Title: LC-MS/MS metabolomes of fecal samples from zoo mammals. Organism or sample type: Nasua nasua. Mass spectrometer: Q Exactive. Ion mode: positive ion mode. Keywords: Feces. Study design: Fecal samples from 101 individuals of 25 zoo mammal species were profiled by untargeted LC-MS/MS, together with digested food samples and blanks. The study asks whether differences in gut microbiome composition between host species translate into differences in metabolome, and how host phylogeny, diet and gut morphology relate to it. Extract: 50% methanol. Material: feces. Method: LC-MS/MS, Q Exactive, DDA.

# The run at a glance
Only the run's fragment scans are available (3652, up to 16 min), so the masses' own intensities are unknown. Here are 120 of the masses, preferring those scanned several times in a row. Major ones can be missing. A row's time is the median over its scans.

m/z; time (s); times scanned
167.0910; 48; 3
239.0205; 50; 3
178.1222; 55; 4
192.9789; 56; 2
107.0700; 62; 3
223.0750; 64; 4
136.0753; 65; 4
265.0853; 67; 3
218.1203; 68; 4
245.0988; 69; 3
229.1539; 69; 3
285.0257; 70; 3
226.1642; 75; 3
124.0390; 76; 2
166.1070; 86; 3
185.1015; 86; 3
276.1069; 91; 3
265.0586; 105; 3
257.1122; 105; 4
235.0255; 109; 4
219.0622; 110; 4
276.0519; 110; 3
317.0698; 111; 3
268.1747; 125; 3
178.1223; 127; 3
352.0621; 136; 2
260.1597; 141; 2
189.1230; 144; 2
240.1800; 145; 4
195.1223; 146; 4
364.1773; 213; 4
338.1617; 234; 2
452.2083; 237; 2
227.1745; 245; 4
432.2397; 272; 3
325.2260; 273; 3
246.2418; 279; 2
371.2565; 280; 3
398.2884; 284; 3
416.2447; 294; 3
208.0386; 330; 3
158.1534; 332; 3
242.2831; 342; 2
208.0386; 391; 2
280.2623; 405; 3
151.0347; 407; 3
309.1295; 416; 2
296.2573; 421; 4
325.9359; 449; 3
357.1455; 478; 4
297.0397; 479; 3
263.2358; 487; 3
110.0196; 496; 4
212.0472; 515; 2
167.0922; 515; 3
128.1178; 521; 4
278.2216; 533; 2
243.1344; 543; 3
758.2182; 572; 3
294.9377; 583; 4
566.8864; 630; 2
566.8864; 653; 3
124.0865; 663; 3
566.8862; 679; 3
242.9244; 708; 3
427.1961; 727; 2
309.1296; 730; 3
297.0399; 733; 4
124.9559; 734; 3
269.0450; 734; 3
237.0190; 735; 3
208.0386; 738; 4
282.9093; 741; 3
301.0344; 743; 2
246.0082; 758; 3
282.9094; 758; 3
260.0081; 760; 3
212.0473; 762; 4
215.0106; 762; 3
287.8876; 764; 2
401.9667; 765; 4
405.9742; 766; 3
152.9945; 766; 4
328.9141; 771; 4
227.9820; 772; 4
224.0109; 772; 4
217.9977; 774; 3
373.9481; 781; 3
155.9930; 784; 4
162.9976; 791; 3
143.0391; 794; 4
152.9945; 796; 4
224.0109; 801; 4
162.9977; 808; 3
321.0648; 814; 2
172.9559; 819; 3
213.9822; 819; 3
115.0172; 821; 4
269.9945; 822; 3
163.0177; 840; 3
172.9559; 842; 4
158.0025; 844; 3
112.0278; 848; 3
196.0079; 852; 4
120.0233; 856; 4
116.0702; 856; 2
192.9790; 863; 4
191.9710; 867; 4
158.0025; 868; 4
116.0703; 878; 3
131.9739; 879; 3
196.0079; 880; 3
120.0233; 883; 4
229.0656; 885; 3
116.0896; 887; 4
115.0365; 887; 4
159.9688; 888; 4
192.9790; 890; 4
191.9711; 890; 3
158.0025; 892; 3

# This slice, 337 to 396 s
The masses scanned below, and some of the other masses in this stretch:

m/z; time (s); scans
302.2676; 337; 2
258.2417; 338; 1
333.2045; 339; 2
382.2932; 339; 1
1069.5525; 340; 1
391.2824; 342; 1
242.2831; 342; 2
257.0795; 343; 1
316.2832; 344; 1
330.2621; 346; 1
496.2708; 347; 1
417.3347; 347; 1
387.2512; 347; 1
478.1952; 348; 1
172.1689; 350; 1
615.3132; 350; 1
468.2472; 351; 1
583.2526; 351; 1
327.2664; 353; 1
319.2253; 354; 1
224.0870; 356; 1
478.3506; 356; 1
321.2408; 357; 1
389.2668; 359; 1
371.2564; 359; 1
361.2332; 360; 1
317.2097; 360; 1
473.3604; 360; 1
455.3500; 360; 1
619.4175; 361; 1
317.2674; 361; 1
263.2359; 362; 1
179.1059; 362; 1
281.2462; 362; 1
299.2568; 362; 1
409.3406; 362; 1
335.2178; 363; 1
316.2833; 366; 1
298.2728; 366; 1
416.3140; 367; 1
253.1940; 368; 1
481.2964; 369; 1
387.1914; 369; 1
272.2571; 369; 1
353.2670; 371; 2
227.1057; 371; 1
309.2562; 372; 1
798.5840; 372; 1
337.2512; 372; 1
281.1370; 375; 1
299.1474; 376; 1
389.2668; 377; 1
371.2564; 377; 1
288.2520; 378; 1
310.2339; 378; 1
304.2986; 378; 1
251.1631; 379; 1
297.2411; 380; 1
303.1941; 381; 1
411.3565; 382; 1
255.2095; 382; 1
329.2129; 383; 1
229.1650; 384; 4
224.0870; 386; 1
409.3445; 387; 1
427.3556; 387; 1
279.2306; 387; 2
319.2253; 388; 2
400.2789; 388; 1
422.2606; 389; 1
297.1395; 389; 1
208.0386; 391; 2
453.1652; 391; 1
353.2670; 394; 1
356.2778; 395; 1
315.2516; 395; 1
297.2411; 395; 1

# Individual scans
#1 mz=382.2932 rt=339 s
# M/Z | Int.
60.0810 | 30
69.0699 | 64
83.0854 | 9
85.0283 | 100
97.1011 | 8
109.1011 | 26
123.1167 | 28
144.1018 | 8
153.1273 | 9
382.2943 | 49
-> acylcarnitine; CAR 15:2; C22H39NO4; [M+H]+.
Peak assignments:
- 60.0810 C3H10N+
- 69.0699 C5H9+
- 83.0854 C6H11+
- 85.0283 C4H5O2+
- 97.1011 C7H13+
- 109.1011 C8H13+
- 123.1167 C9H15+
- 144.1018 C7H14NO2+
- 153.1273 C10H17O+
- 382.2943 precursor

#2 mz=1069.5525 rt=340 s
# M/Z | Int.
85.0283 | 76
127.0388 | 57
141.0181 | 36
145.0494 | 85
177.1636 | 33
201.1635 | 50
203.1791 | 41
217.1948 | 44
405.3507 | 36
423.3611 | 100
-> [M+H]+ of C54H84O21; probably Soyasaponin bg, CC1=C(O)C(=O)CC(OC2CC(C)(C)CC3C4=CCC5C6(C)CCC(OC7OC(C(=O)O)C(O)C(O)C7OC7OC(CO)C(O)C(O)C7OC7OC(C)C(O)C(O)C7O)C(C)(CO)C6CCC5(C)C4(C)CCC23C)O1 or a near isomer. Confidence 0.88.
Peak assignments:
- 85.0283 C4H5O2+
- 127.0388 C6H7O3+
- 141.0181 C6H5O4+
- 145.0494 C6H9O4+
- 177.1636 C13H21+
- 201.1635 C15H21+
- 203.1791 C15H23+
- 217.1948 C16H25+
- 405.3507 C30H45+
- 423.3611 C30H47O+
Structure candidates, most likely first:
- Soyasaponin bg, CC1=C(O)C(=O)CC(OC2CC(C)(C)CC3C4=CCC5C6(C)CCC(OC7OC(C(=O)O)C(O)C(O)C7OC7OC(CO)C(O)C(O)C7OC7OC(C)C(O)C(O)C7O)C(C)(CO)C6CCC5(C)C4(C)CCC23C)O1 as [M+H]+, p=0.21
- Primulic acid, CC1OC(OC2C(OC3CCC4(C)C(CCC5(C)C4CC=C4C6CC(C)(C)CCC6(CO)C(O)CC45C)C3(C)C)OC(C(=O)O)C(OC3OC(COC4OC(CO)C(O)C(O)C4O)C(O)C(O)C3O)C2O)C(O)C(O)C1O as [M+H-2H2O]+, p=0.03
- none of these, p=0.76

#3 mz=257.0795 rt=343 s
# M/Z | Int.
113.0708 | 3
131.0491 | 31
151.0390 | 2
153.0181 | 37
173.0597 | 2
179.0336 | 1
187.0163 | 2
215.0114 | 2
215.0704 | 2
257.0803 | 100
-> Neutral formula C15H12O4 ([M+H]+); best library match Pinocembrin, SMILES O=C1CC(c2ccccc2)Oc2cc(O)cc(O)c21.
Peak assignments:
- 131.0491 C9H7O+ (C6H6O3 lost)
- 151.0390 C8H7O3+ (C7H6O lost)
- 153.0181 C7H5O4+ (C8H8 lost)
- 173.0597 C11H9O2+ (C4H4O2 lost)
- 179.0336 C9H7O4+ (*C1CC(=O)c2c(O)cc(O)cc2O1)
- 215.0704 C13H11O3+ (C2H2O lost)
- 257.0803 precursor

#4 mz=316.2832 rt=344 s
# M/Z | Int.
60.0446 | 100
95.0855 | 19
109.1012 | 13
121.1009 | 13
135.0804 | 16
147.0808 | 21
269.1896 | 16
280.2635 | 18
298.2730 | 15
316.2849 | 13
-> Ion C18H38NO3+, likely [M+H]+ of C18H37NO3; structure open. Confidence 0.91.
Peak assignments:
- 60.0446 C2H6NO+
- 95.0855 C7H11+
- 109.1012 C8H13+
- 121.1009 C9H13+
- 135.0804 C9H11O+
- 280.2635 C18H34NO+ (2 H2O lost)
- 298.2730 C18H36NO2+ (H2O lost)
- 316.2849 precursor
Structure candidates for C18H37NO3 [M+H]+, most likely first:
- Prosopine, CC(O)CCCCCCCCCCC1CCC(O)C(CO)N1, p=0.22
- none of these, p=0.78

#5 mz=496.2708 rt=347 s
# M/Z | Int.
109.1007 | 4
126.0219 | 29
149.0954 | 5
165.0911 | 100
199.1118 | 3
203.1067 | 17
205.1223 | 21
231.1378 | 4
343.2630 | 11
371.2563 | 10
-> Ion formula probably C26H42NO6S+. Confidence 0.70.
Peak assignments:
- 126.0219 C2H8NO3S+
- 149.0954 C10H13O+
- 165.0911 C10H13O2+
- 203.1067 C13H15O2+
- 205.1223 C13H17O2+
- 231.1378 C15H19O2+
- 343.2630 C23H35O2+ (C3H7NO4S lost)
Structure candidates for C26H41NO6S [M+H]+, most likely first:
- CC(=CCCC1(C)CCc2c(C)c(O)c(C)c(C)c2O1)CCCC(C)C(=O)NCCS(=O)(=O)O (in silico), p=0.11
- none of these, p=0.89

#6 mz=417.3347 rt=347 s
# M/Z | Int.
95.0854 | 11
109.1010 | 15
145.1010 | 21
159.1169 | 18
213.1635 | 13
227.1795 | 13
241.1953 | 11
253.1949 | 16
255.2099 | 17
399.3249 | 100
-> The ion is C27H45O3+. Confidence 1.00.
Peak assignments:
- 95.0854 C7H11+
- 109.1010 C8H13+
- 145.1010 C11H13+
- 159.1169 C12H15+
- 213.1635 C16H21+
- 227.1795 C17H23+ (C10H22O3 lost)
- 241.1953 C18H25+ (C9H20O3 lost)
- 255.2099 C19H27+ (C8H18O3 lost)
- 399.3249 C27H43O2+ (H2O lost)

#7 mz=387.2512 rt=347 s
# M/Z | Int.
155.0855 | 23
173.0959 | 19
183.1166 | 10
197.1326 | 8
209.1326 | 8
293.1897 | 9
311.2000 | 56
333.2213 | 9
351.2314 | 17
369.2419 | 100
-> The ion is C24H35O4+. Confidence 1.00.
Peak assignments:
- 155.0855 C12H11+
- 173.0959 C12H13O+
- 183.1166 C14H15+
- 197.1326 C15H17+ (C9H18O4 lost)
- 209.1326 C16H17+ (C8H18O4 lost)
- 293.1897 C21H25O+
- 311.2000 C21H27O2+ (C3H8O2 lost)
- 333.2213 C24H29O+ (3 H2O lost)
- 351.2314 C24H31O2+ (2 H2O lost)
- 369.2419 C24H33O3+ (H2O lost)
Structure candidates, most likely first:
- 12alpha-hydroxy-3-oxochola-4,6-dien-24-oate, CC(CCC(=O)O)C1CCC2C3C=CC4=CC(=O)CCC4(C)C3CC(O)C12C as [M+H]+, p=0.30
- 7alpha,12alpha-dihydroxy-3-oxochol-4-en-24-oate, CC(CCC(=O)O)C1CCC2C3C(O)CC4=CC(=O)CCC4(C)C3CC(O)C12C as [M+H-H2O]+, p=0.05
- none of these, p=0.65

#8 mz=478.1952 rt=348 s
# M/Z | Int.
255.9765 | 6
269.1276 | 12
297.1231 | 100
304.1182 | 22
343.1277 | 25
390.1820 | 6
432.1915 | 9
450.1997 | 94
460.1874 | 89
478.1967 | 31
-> The ion is C26H28N3O6+. Confidence 0.99.
Peak assignments:
- 269.1276 C16H17N2O2+
- 297.1231 C17H17N2O3+ (C9H11NO3 lost)
- 304.1182 C16H18NO5+ (C10H10N2O lost)
- 343.1277 C18H19N2O5+ (C8H9NO lost)
- 390.1820 C23H24N3O3+ (C3H4O3 lost)
- 432.1915 C25H26N3O4+ (CH2O2 lost)
- 460.1874 C26H26N3O5+ (H2O lost)
- 478.1967 precursor

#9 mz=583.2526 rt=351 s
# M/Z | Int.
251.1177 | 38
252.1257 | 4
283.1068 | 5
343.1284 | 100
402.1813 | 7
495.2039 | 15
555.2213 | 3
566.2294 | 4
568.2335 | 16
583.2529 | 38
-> Ion formula probably C33H35N4O6+. Confidence 0.51.
Peak assignments:
- 251.1177 C16H15N2O+
- 283.1068 C16H15N2O3+
- 343.1284 C18H19N2O5+
- 402.1813 C24H24N3O3+ (C9H11NO3 lost)
- 566.2294 C33H32N3O6+ (NH3 lost)
- 583.2529 precursor

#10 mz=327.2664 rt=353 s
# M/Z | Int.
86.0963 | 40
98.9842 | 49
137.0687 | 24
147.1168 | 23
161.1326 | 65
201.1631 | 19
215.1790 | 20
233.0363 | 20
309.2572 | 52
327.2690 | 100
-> Precursor loses H2O to 309.2572. By mass alone: 161.1326 C12H17+, 147.1168 C11H15+, 86.0963 C5H12N+. Formula: undetermined. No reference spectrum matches.

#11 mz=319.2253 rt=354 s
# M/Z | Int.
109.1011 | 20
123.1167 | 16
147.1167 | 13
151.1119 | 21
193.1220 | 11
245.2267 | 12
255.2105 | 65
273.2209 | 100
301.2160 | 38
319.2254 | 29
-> Ion C20H31O3+, likely [M+H]+ of C20H30O3; structure open. Confidence 0.80.
Peak assignments:
- 109.1011 C8H13+
- 123.1167 C9H15+ (C11H16O3 lost)
- 147.1167 C11H15+ (C9H16O3 lost)
- 151.1119 C10H15O+ (C10H16O2 lost)
- 193.1220 C12H17O2+ (C8H14O lost)
- 245.2267 C18H29+ (C2H2O3 lost)
- 255.2105 C19H27+ (CH2O2 + H2O lost)
- 273.2209 C19H29O+ (CH2O2 lost)
- 301.2160 C20H29O2+ (H2O lost)
- 319.2254 precursor
Structure candidates, most likely first:
- Isosteviol, CC12CCC3C(CCC4C(C)(C(=O)O)CCCC34C)(CC1=O)C2 as [M+H]+, p=0.12
- Steviol, C=C1CC23CCC4C(C)(C(=O)O)CCCC4(C)C2CCC1(O)C3 as [M+H]+, p=0.09
- C=C1CCC2C(C)(C(=O)O)CCCC2(C)C1CCC(=CCO)CO as [M+H-H2O]+, p=0.07
- CC(C)C1=CC2(O)CCC3C(C)(C)CCCC34C(=O)OC24CC1 as [M+H]+, p=0.05
- none of these, p=0.67

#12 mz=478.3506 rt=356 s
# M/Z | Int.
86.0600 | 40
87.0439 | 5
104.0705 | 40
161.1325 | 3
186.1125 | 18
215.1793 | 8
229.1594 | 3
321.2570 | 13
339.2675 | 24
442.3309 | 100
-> Ion C28H48NO5+, likely [M+H]+ of C28H47NO5; structure open. Confidence 0.93.
Peak assignments:
- 86.0600 C4H8NO+
- 87.0439 C4H7O2+
- 104.0705 C4H10NO2+
- 186.1125 C9H16NO3+
- 215.1793 C16H23+
- 442.3309 C28H44NO3+ (2 H2O lost)
Structure candidates for C28H47NO5 [M+H]+, most likely first:
- CC(CCC(=O)NCCCC(=O)O)C1CCC2C3CCC4CC(O)CCC4(C)C3CC(O)C12C (in silico), p=0.12
- none of these, p=0.88

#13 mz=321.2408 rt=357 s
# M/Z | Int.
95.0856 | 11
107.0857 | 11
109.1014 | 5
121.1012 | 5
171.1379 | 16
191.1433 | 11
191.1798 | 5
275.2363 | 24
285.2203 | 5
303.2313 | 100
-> Ion C20H33O3+, likely [M+H]+ of C20H32O3; structure open. Confidence 0.91.
Peak assignments:
- 95.0856 C7H11+
- 107.0857 C8H11+
- 109.1014 C8H13+
- 121.1012 C9H13+
- 171.1379 C10H19O2+ (C10H14O lost)
- 191.1433 C13H19O+ (C7H14O2 lost)
- 191.1798 C14H23+ (C6H10O3 lost)
- 275.2363 C19H31O+ (CH2O2 lost)
- 285.2203 C20H29O+ (2 H2O lost)
- 303.2313 C20H31O2+ (H2O lost)
Structure candidates for C20H32O3 [M+H]+, most likely first:
- 6-Oxocativic acid, CC1=CC(=O)C2C(C)(C)CCCC2(C)C1CCC(C)CC(=O)O, p=0.16
- 12,15-Epoxy-13,14-dimethyloctadeca-12,14,16-trienoic acid, CC=Cc1oc(CCCCCCCCCCC(=O)O)c(C)c1C, p=0.08
- none of these, p=0.76

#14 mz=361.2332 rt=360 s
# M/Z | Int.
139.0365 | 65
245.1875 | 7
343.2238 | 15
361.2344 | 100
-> Ion C20H34NaO4+, likely [M+Na]+ of C20H34O4; structure open. Confidence 0.99.
Peak assignments:
- 139.0365 C5H8NaO3+
- 245.1875 C15H26NaO+ (C5H8O3 lost)
- 343.2238 C20H32NaO3+ (H2O lost)
- 361.2344 precursor

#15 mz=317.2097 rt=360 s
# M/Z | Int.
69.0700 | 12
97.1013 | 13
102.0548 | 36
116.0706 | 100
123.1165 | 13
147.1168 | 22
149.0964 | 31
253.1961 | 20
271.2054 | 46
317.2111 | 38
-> Ion C20H29O3+, likely [M+H]+ of C20H28O3; structure open. Confidence 0.75.
Peak assignments:
- 69.0700 C5H9+
- 97.1013 C7H13+
- 123.1165 C9H15+ (C11H14O3 lost)
- 147.1168 C11H15+ (C9H14O3 lost)
- 149.0964 C10H13O+ (C10H16O2 lost)
- 271.2054 C19H27O+ (CH2O2 lost)
- 317.2111 precursor
Structure candidates for C20H28O3 [M+H]+, most likely first:
- CC(C)(O)c1ccc2c(c1)CCC1C(C)(C(=O)O)CCCC21C, p=0.42
- 12-hydroxy-kaura-9(11),16-dien-18-oic acid, C=C1CC23CCC4C(C)(C(=O)O)CCCC4(C)C2=CC(O)C1C3, p=0.13
- CC(C)c1ccc2c(c1)C(O)CC1C(C)(C(=O)O)CCCC21C, p=0.10
- C=C1C(=O)C23CCC1CC2C1(C)CCCC(C)(C(=O)O)C1CC3, p=0.04
- none of these, p=0.31

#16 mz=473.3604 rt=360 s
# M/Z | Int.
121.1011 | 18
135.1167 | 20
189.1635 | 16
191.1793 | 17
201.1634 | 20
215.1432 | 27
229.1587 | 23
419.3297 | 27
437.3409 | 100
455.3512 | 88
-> The ion is C30H49O4+. Confidence 1.00.
Peak assignments:
- 121.1011 C9H13+
- 135.1167 C10H15+
- 189.1635 C14H21+
- 191.1793 C14H23+
- 201.1634 C15H21+
- 215.1432 C15H19O+
- 229.1587 C16H21O+
- 419.3297 C30H43O+ (3 H2O lost)
- 437.3409 C30H45O2+ (2 H2O lost)
- 455.3512 C30H47O3+ (H2O lost)

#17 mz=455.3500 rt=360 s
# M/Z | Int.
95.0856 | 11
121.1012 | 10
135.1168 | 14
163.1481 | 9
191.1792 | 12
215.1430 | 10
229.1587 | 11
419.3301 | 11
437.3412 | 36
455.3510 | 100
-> The ion is C30H47O3+. Confidence 1.00.
Peak assignments:
- 95.0856 C7H11+
- 121.1012 C9H13+
- 135.1168 C10H15+
- 163.1481 C12H19+
- 191.1792 C14H23+
- 215.1430 C15H19O+
- 229.1587 C16H21O+
- 419.3301 C30H43O+ (2 H2O lost)
- 437.3412 C30H45O2+ (H2O lost)
- 455.3510 precursor

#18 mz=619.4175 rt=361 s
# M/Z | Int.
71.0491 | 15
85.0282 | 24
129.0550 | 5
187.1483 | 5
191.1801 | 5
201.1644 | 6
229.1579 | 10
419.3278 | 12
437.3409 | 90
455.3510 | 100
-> Ion C36H59O8+, likely [M+H]+ of C36H58O8; structure open. Confidence 0.93.
Peak assignments:
- 71.0491 C4H7O+
- 85.0282 C4H5O2+
- 129.0550 C6H9O3+
- 187.1483 C14H19+
- 191.1801 C14H23+
- 201.1644 C15H21+
- 229.1579 C16H21O+
- 437.3409 C30H45O2+ (C6H14O6 lost)
- 455.3510 C30H47O3+ (C6H12O5 lost)

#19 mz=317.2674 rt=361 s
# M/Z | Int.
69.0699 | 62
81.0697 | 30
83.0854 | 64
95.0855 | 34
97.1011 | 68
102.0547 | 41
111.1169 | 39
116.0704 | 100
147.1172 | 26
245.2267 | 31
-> Ion C18H37O4+, likely [M+H]+ of C18H36O4; structure open. Confidence 0.99.
Peak assignments:
- 69.0699 C5H9+
- 81.0697 C6H9+
- 83.0854 C6H11+
- 95.0855 C7H11+
- 97.1011 C7H13+
- 111.1169 C8H15+
- 147.1172 C11H15+
- 245.2267 C18H29+

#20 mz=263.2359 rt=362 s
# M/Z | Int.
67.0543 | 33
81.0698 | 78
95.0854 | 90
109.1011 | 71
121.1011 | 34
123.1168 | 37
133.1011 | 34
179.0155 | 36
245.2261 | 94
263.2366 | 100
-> The ion is C18H31O+. Confidence 1.00.
Peak assignments:
- 67.0543 C5H7+ (C13H24O lost)
- 81.0698 C6H9+ (C12H22O lost)
- 95.0854 C7H11+ (C11H20O lost)
- 109.1011 C8H13+ (C10H18O lost)
- 121.1011 C9H13+ (C9H18O lost)
- 123.1168 C9H15+ (C9H16O lost)
- 133.1011 C10H13+ (C8H18O lost)
- 245.2261 C18H29+ (H2O lost)
- 263.2366 precursor

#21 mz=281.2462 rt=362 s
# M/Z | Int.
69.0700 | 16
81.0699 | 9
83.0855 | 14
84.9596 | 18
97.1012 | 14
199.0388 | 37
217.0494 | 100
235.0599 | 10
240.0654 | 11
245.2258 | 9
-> The ion is C18H33O2+. Much of the strong signal is not assigned to this ion.

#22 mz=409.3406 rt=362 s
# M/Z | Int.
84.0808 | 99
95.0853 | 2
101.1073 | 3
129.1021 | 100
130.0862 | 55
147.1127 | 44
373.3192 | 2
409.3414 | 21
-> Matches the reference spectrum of FA 18:2 amide of lysine: C24H44N2O3, ion [M+H]+.
Peak assignments:
- 84.0808 C5H10N+
- 95.0853 C7H11+
- 101.1073 C5H13N2+
- 129.1021 C6H13N2O+
- 130.0862 C6H12NO2+
- 147.1127 C6H15N2O2+
- 409.3414 precursor

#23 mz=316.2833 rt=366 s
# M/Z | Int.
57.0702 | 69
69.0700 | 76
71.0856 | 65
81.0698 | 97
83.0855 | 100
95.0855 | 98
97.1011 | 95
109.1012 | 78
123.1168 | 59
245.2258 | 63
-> The ion is C18H38NO3+. Confidence 1.00.
Peak assignments:
- 57.0702 C4H9+
- 69.0700 C5H9+
- 71.0856 C5H11+
- 81.0698 C6H9+
- 83.0855 C6H11+
- 95.0855 C7H11+
- 97.1011 C7H13+
- 109.1012 C8H13+
- 123.1168 C9H15+
- 245.2258 C18H29+

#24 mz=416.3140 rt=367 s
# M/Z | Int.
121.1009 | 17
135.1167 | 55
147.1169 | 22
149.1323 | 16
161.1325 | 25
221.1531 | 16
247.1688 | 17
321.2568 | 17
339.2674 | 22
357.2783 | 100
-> The ion is C26H42NO3+. Confidence 0.96.
Peak assignments:
- 121.1009 C9H13+
- 135.1167 C10H15+
- 147.1169 C11H15+
- 149.1323 C11H17+
- 161.1325 C12H17+
- 221.1531 C14H21O2+ (C12H21NO lost)
- 247.1688 C16H23O2+ (C10H19NO lost)
- 321.2568 C24H33+
- 339.2674 C24H35O+ (C2H7NO2 lost)
- 357.2783 C24H37O2+ (C2H5NO lost)

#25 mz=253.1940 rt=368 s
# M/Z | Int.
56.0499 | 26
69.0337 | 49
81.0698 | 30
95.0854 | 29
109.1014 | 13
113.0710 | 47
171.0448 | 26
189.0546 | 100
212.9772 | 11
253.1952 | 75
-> The ion is C19H25+. A better scan would help confirm this. Much of the strong signal is not assigned to this ion.

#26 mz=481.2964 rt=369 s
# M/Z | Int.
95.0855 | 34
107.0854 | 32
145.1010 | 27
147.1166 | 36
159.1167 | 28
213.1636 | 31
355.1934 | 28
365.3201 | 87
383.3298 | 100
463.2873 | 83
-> Ion C27H45O5S+, likely [M+H-2H2O]+ of C27H48O7S; structure open. Confidence 0.95.
Peak assignments:
- 95.0855 C7H11+
- 107.0854 C8H11+
- 145.1010 C11H13+
- 147.1166 C11H15+
- 159.1167 C12H15+
- 213.1636 C16H21+
- 355.1934 C19H31O4S+ (C8H14O lost)
- 383.3298 C27H43O+ (H2O4S lost)
- 463.2873 C27H43O4S+ (H2O lost)
Structure candidates for C27H48O7S [M+H-2H2O]+, most likely first:
- CC(CCCC(C)C1CCC2C3C(O)CC4CC(O)CCC4(C)C3CC(O)C12C)COS(=O)(=O)O (in silico), p=0.10
- none of these, p=0.90

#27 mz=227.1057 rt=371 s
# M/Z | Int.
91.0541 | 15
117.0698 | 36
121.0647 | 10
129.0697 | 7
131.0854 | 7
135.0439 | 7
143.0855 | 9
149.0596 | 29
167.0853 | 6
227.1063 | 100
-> The ion is C15H15O2+. Confidence 1.00.
Peak assignments:
- 91.0541 C7H7+ (C8H8O2 lost)
- 117.0698 C9H9+ (C6H6O2 lost)
- 121.0647 C8H9O+ (C7H6O lost)
- 129.0697 C10H9+ (C5H6O2 lost)
- 131.0854 C10H11+ (C5H4O2 lost)
- 135.0439 C8H7O2+ (C7H8 lost)
- 143.0855 C11H11+ (C4H4O2 lost)
- 149.0596 C9H9O2+ (C6H6 lost)
- 167.0853 C13H11+ (C2H4O2 lost)
- 227.1063 precursor

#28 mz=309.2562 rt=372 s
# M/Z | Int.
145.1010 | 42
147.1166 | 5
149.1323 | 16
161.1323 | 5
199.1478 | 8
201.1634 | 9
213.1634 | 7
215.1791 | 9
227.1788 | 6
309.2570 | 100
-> The ion is C23H33+. Possibly formed in the source. Confidence 0.98.
Peak assignments:
- 145.1010 C11H13+ (C12H20 lost)
- 147.1166 C11H15+ (C12H18 lost)
- 149.1323 C11H17+ (C12H16 lost)
- 161.1323 C12H17+ (C11H16 lost)
- 199.1478 C15H19+ (C8H14 lost)
- 201.1634 C15H21+ (C8H12 lost)
- 213.1634 C16H21+ (C7H12 lost)
- 215.1791 C16H23+ (C7H10 lost)
- 227.1788 C17H23+ (C6H10 lost)
- 309.2570 precursor

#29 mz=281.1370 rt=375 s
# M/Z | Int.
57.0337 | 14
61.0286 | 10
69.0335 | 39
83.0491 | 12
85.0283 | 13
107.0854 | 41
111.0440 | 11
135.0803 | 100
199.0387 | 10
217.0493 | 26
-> The ion is C15H21O5+. Confidence 0.99.
Peak assignments:
- 57.0337 C3H5O+
- 61.0286 C2H5O2+
- 69.0335 C4H5O+
- 83.0491 C5H7O+ (C10H14O4 lost)
- 85.0283 C4H5O2+ (C11H16O3 lost)
- 107.0854 C8H11+ (C7H10O5 lost)
- 111.0440 C6H7O2+ (C9H14O3 lost)
- 135.0803 C9H11O+ (C6H10O4 lost)

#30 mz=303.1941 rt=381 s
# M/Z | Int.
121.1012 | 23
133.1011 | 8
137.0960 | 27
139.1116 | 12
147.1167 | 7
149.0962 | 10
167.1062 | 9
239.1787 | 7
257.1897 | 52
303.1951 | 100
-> The ion is C19H27O3+. Confidence 1.00.
Peak assignments:
- 121.1012 C9H13+ (C10H14O3 lost)
- 133.1011 C10H13+ (C9H14O3 lost)
- 137.0960 C9H13O+ (C10H14O2 lost)
- 139.1116 C9H15O+ (C10H12O2 lost)
- 147.1167 C11H15+ (C8H12O3 lost)
- 149.0962 C10H13O+ (C9H14O2 lost)
- 167.1062 C10H15O2+ (C9H12O lost)
- 239.1787 C18H23+ (CH2O2 + H2O lost)
- 257.1897 C18H25O+ (CH2O2 lost)
- 303.1951 precursor

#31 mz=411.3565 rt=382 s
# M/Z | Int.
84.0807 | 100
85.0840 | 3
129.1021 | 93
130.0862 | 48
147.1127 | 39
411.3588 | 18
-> Ion C24H47N2O3+, likely [M+H]+ of C24H46N2O3; structure open. Confidence 1.00.
Peak assignments:
- 84.0807 C5H10N+
- 129.1021 C6H13N2O+
- 130.0862 C6H12NO2+
- 147.1127 C6H15N2O2+
- 411.3588 precursor

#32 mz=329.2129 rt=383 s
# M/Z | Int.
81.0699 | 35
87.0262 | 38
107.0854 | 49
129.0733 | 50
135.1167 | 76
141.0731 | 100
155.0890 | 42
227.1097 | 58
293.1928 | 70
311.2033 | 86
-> Ion formula probably C18H33O3S+. Confidence 0.76.
Peak assignments:
- 81.0699 C6H9+
- 87.0262 C4H7S+
- 107.0854 C8H11+
- 129.0733 C7H13S+
- 135.1167 C10H15+ (C8H18O3S lost)
- 141.0731 C8H13S+ (C10H20O3 lost)
- 155.0890 C9H15S+ (C9H18O3 lost)
- 227.1097 C12H19O2S+ (C6H14O lost)
- 293.1928 C18H29OS+ (2 H2O lost)
- 311.2033 C18H31O2S+ (H2O lost)

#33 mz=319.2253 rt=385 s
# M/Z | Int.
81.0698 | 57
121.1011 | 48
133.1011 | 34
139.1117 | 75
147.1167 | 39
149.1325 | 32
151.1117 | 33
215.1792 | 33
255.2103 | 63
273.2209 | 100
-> The ion is C20H31O3+. Confidence 1.00.
Peak assignments:
- 81.0698 C6H9+
- 121.1011 C9H13+ (C11H18O3 lost)
- 133.1011 C10H13+ (C10H18O3 lost)
- 139.1117 C9H15O+ (C11H16O2 lost)
- 147.1167 C11H15+ (C9H16O3 lost)
- 149.1325 C11H17+ (C9H14O3 lost)
- 151.1117 C10H15O+ (C10H16O2 lost)
- 215.1792 C16H23+ (C4H8O3 lost)
- 255.2103 C19H27+ (CH2O2 + H2O lost)
- 273.2209 C19H29O+ (CH2O2 lost)

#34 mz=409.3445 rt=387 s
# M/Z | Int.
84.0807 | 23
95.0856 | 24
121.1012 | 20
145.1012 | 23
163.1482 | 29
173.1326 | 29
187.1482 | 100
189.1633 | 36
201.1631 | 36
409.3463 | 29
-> The ion is best explained as C29H45O+.
Peak assignments:
- 95.0856 C7H11+
- 121.1012 C9H13+
- 145.1012 C11H13+
- 163.1482 C12H19+
- 173.1326 C13H17+
- 187.1482 C14H19+
- 189.1633 C14H21+
- 201.1631 C15H21+
- 409.3463 precursor

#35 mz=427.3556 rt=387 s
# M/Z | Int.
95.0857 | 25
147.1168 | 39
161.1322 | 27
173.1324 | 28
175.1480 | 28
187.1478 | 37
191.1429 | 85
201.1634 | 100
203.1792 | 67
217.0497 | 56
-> The ion is C29H47O2+. Confidence 0.97.
Peak assignments:
- 95.0857 C7H11+
- 147.1168 C11H15+
- 161.1322 C12H17+
- 173.1324 C13H17+
- 175.1480 C13H19+
- 187.1478 C14H19+
- 191.1429 C13H19O+
- 201.1634 C15H21+
- 203.1792 C15H23+
Structure candidates for C29H46O2 [M+H]+, most likely first:
- CC1(C)CCC23CCC4(C)C(CCC5C6(C)CCC(=O)C(C)(C)C6CCC54C)C2C1O3, p=0.07
- CC1(C)C=C2C(=CCC3(C)C2CCC2C4(C)CCC(O)C(C)(C)C4CCC23C)CC1O, p=0.07
- C=C(C)C1CCC2(C)C1CCC1(C)C2CCC2C3(C)CCC(O)C(=C)C3C(O)CC21C, p=0.05
- none of these, p=0.81

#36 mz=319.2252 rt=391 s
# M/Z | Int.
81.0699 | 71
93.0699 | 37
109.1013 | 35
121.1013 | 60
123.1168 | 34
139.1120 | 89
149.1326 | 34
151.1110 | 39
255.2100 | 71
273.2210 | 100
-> The ion is C20H31O3+. Confidence 1.00.
Peak assignments:
- 81.0699 C6H9+
- 93.0699 C7H9+
- 109.1013 C8H13+
- 121.1013 C9H13+ (C11H18O3 lost)
- 123.1168 C9H15+ (C11H16O3 lost)
- 139.1120 C9H15O+ (C11H16O2 lost)
- 149.1326 C11H17+ (C9H14O3 lost)
- 151.1110 C10H15O+ (C10H16O2 lost)
- 255.2100 C19H27+ (CH2O2 + H2O lost)
- 273.2210 C19H29O+ (CH2O2 lost)

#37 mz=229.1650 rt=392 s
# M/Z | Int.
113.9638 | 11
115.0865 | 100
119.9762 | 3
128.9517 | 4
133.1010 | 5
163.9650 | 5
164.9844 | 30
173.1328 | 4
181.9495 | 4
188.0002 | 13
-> The ion is C10H21N4O2+. Confidence 0.99.
Peak assignments:
- 115.0865 C5H11N2O+ (C5H10N2O lost)

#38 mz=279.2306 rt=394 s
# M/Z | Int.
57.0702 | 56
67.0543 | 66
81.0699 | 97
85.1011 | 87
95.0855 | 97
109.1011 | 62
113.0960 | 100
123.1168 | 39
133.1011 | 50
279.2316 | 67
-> The ion is C18H31O2+. Confidence 1.00.
Peak assignments:
- 57.0702 C4H9+
- 67.0543 C5H7+
- 81.0699 C6H9+ (C12H22O2 lost)
- 85.1011 C6H13+ (C12H18O2 lost)
- 95.0855 C7H11+ (C11H20O2 lost)
- 109.1011 C8H13+ (C10H18O2 lost)
- 113.0960 C7H13O+ (C11H18O lost)
- 123.1168 C9H15+ (C9H16O2 lost)
- 133.1011 C10H13+ (C8H18O2 lost)
- 279.2316 precursor

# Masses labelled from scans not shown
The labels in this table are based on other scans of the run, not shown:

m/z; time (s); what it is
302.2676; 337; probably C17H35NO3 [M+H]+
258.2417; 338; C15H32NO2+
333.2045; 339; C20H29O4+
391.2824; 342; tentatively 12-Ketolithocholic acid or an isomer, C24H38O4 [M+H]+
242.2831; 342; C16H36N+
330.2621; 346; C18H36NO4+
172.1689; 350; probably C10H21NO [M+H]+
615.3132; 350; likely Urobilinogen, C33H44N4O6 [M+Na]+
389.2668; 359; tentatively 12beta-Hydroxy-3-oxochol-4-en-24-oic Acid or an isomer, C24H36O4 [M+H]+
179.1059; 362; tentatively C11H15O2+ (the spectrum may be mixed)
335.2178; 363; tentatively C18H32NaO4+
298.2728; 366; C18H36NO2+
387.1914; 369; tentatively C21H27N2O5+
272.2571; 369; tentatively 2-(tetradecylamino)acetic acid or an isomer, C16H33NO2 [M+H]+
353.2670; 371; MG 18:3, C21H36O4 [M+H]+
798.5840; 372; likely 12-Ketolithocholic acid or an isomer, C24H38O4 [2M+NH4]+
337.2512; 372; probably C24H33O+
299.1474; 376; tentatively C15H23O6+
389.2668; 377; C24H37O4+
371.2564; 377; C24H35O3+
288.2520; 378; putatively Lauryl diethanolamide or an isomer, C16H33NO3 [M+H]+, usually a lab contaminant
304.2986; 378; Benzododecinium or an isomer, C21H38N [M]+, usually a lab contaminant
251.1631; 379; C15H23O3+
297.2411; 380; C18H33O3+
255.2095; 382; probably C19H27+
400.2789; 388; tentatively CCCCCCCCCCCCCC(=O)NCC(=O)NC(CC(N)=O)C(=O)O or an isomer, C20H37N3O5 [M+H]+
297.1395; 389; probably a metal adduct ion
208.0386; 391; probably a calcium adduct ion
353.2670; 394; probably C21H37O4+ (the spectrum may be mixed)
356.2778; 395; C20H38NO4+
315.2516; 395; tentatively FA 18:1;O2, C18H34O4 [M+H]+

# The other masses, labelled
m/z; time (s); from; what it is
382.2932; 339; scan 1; CAR 15:2, C22H39NO4 [M+H]+
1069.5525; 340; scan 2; likely Soyasaponin bg or an isomer, C54H84O21 [M+H]+
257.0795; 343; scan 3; putatively Pinocembrin, C15H12O4 [M+H]+
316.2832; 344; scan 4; probably C18H37NO3 [M+H]+
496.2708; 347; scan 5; tentatively C26H42NO6S+
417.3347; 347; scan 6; C27H45O3+
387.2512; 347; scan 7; C24H35O4+
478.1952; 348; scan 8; C26H28N3O6+
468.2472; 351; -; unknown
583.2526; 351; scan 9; tentatively C33H35N4O6+
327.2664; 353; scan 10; unknown
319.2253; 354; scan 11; probably C20H30O3 [M+H]+
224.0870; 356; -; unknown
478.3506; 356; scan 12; probably C28H47NO5 [M+H]+
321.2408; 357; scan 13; probably C20H32O3 [M+H]+
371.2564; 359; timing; probably [M+H-H2O]+ of the molecule that gives 389.2668 (tentatively 12beta-Hydroxy-3-oxochol-4-en-24-oic Acid or an isomer)
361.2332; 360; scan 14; probably C20H34O4 [M+Na]+
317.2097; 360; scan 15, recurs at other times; probably C20H28O3 [M+H]+ (perhaps background, or a peak's tail)
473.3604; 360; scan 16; C30H49O4+
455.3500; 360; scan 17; C30H47O3+
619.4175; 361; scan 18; probably C36H58O8 [M+H]+
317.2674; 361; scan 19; probably C18H36O4 [M+H]+
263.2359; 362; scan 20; C18H31O+
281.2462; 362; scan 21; probably C18H33O2+ (the spectrum may be mixed)
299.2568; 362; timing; probably [M+H-H2O]+ of the molecule that gives 317.2674 (C18H36O4)
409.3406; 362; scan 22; putatively FA 18:2 amide of lysine, C24H44N2O3 [M+H]+
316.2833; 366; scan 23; C18H38NO3+
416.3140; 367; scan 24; C26H42NO3+
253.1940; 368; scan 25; probably C19H25+ (the spectrum may be mixed)
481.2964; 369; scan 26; probably C27H48O7S [M+H-2H2O]+
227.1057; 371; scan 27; C15H15O2+
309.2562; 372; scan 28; probably C23H33+
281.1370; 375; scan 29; C15H21O5+
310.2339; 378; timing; probably [M+Na]+ of the molecule that gives 288.2520 (putatively Lauryl diethanolamide or an isomer), usually a lab contaminant
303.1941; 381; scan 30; C19H27O3+
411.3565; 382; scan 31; probably C24H46N2O3 [M+H]+
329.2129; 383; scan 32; tentatively C18H33O3S+
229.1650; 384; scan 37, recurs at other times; C10H21N4O2+ (perhaps background, or a peak's tail)
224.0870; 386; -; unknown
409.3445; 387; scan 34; C29H45O+
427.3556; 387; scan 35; C29H47O2+
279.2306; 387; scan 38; C18H31O2+
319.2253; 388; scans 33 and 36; C20H31O3+
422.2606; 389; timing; probably [M+Na]+ of the molecule that gives 400.2789 (tentatively CCCCCCCCCCCCCC(=O)NCC(=O)NC(CC(N)=O)C(=O)O or an isomer)
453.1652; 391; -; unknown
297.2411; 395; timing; probably [M+H-H2O]+ of the molecule that gives 315.2516 (tentatively FA 18:1;O2)

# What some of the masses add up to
- At 359 s, 2 masses probably come from one molecule, tentatively 12beta-Hydroxy-3-oxochol-4-en-24-oic Acid or an isomer (C24H36O4): 389.2668 [M+H]+ and 371.2564 [M+H-H2O]+.
- At 361 s, 2 masses probably come from one molecule, C18H36O4: 317.2674 [M+H]+ and 299.2568 [M+H-H2O]+.
- At 378 s, 2 masses probably come from one molecule, putatively Lauryl diethanolamide or an isomer (C16H33NO3), usually a lab contaminant: 288.2520 [M+H]+ and 310.2339 [M+Na]+.
- At 388 s, 2 masses probably come from one molecule, tentatively CCCCCCCCCCCCCC(=O)NCC(=O)NC(CC(N)=O)C(=O)O or an isomer (C20H37N3O5): 400.2789 [M+H]+ and 422.2606 [M+Na]+.
- At 395 s, 2 masses probably come from one molecule, tentatively FA 18:1;O2 (C18H34O4): 315.2516 [M+H]+ and 297.2411 [M+H-H2O]+.